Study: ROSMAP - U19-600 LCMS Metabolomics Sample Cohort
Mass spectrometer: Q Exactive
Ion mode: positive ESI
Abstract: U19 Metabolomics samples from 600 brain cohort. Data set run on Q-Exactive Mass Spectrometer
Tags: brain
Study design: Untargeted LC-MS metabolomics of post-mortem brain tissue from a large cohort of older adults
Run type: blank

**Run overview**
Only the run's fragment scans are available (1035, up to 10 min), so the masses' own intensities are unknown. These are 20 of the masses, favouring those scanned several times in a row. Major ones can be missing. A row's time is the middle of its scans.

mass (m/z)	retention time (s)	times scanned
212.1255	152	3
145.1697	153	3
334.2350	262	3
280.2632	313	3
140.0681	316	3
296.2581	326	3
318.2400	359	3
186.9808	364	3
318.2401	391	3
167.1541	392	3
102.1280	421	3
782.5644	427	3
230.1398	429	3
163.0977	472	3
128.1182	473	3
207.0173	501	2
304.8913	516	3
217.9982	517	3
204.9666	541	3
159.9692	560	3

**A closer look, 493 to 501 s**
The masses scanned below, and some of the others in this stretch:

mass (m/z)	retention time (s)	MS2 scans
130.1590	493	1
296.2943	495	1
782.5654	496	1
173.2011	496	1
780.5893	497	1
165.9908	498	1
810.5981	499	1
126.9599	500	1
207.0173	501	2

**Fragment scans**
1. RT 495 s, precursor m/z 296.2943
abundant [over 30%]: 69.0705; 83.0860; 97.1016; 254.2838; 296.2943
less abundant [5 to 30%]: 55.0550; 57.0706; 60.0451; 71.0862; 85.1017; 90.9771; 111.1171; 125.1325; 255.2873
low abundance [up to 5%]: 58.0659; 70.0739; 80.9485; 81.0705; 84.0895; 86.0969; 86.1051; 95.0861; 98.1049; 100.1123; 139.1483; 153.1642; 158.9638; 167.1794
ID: The ion is C19H38NO+. Estimated probability 1.00.
Annotated peaks:
- 55.0550 C4H7+
- 57.0706 C4H9+
- 58.0659 C3H8N+
- 60.0451 C2H6NO+
- 69.0705 C5H9+
- 71.0862 C5H11+
- 81.0705 C6H9+
- 83.0860 C6H11+
- 85.1017 C6H13+
- 86.0969 C5H12N+
- 95.0861 C7H11+
- 97.1016 C7H13+
- 111.1171 C8H15+
- 125.1325 C9H17+
- 139.1483 C10H19+
- 254.2838 C17H36N+ (loss of C2H2O)
- 296.2943 precursor

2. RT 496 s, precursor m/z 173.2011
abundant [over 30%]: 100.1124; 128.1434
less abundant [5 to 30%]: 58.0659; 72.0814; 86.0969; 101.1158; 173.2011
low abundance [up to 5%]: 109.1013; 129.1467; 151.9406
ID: C10H25N2+; most likely C10H24N2 as [M+H]+. No structure assigned. Estimated probability 0.99.
Annotated peaks:
- 58.0659 C3H8N+
- 72.0814 C4H10N+
- 86.0969 C5H12N+ (loss of C5H13N)
- 100.1124 C6H14N+ (loss of C4H11N)
- 128.1434 C8H18N+ (loss of C2H7N)
- 173.2011 precursor
Chance of each structure for C10H24N2 [M+H]+:
- 1-N,1-N,3-N-triethylbutane-1,3-diamine, CCNC(C)CCN(CC)CC 0.11
- not listed 0.89

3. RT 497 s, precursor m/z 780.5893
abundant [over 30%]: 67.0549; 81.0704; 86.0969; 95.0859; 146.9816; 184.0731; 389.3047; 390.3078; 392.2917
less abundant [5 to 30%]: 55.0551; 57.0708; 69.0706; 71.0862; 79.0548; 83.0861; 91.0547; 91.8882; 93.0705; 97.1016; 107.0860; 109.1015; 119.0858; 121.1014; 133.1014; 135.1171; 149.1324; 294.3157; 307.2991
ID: The ion is C45H83NO7P+. Estimated probability 1.00. Likely class: Glycerophospholipids.
Annotated peaks:
- 55.0551 C4H7+
- 57.0708 C4H9+
- 67.0549 C5H7+
- 69.0706 C5H9+
- 71.0862 C5H11+
- 79.0548 C6H7+
- 81.0704 C6H9+
- 83.0861 C6H11+
- 86.0969 C5H12N+
- 91.0547 C7H7+
- 93.0705 C7H9+
- 95.0859 C7H11+
- 97.1016 C7H13+
- 107.0860 C8H11+
- 109.1015 C8H13+
- 119.0858 C9H11+
- 121.1014 C9H13+
- 133.1014 C10H13+
- 135.1171 C10H15+
- 149.1324 C11H17+
- 184.0731 C5H15NO4P+
- 294.3157 C20H40N+
- 389.3047 C25H41O3+
- 392.2917 C24H40O4+•

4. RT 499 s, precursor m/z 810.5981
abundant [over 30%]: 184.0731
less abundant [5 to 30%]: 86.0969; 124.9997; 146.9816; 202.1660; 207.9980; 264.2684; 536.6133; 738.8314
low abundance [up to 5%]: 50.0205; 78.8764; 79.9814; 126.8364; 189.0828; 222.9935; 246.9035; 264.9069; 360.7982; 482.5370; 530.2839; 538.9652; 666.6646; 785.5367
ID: C46H85NO8P+; most likely C46H84NO8P as [M+H]+. No structure assigned. Estimated probability 1.00.
Annotated peaks:
- 86.0969 C5H12N+
- 124.9997 C2H6O4P+
- 184.0731 C5H15NO4P+
- 264.2684 C18H34N+
- 536.6133 C37H78N+

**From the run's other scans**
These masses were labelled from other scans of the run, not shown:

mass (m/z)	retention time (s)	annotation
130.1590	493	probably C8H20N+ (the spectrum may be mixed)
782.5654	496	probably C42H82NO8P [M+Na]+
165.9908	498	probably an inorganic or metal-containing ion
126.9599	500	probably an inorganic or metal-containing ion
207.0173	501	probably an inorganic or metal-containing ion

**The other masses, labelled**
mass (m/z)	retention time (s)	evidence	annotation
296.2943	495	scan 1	C19H38NO+
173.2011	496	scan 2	probably C10H24N2 [M+H]+
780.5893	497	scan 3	C45H83NO7P+
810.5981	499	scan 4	probably C46H84NO8P [M+H]+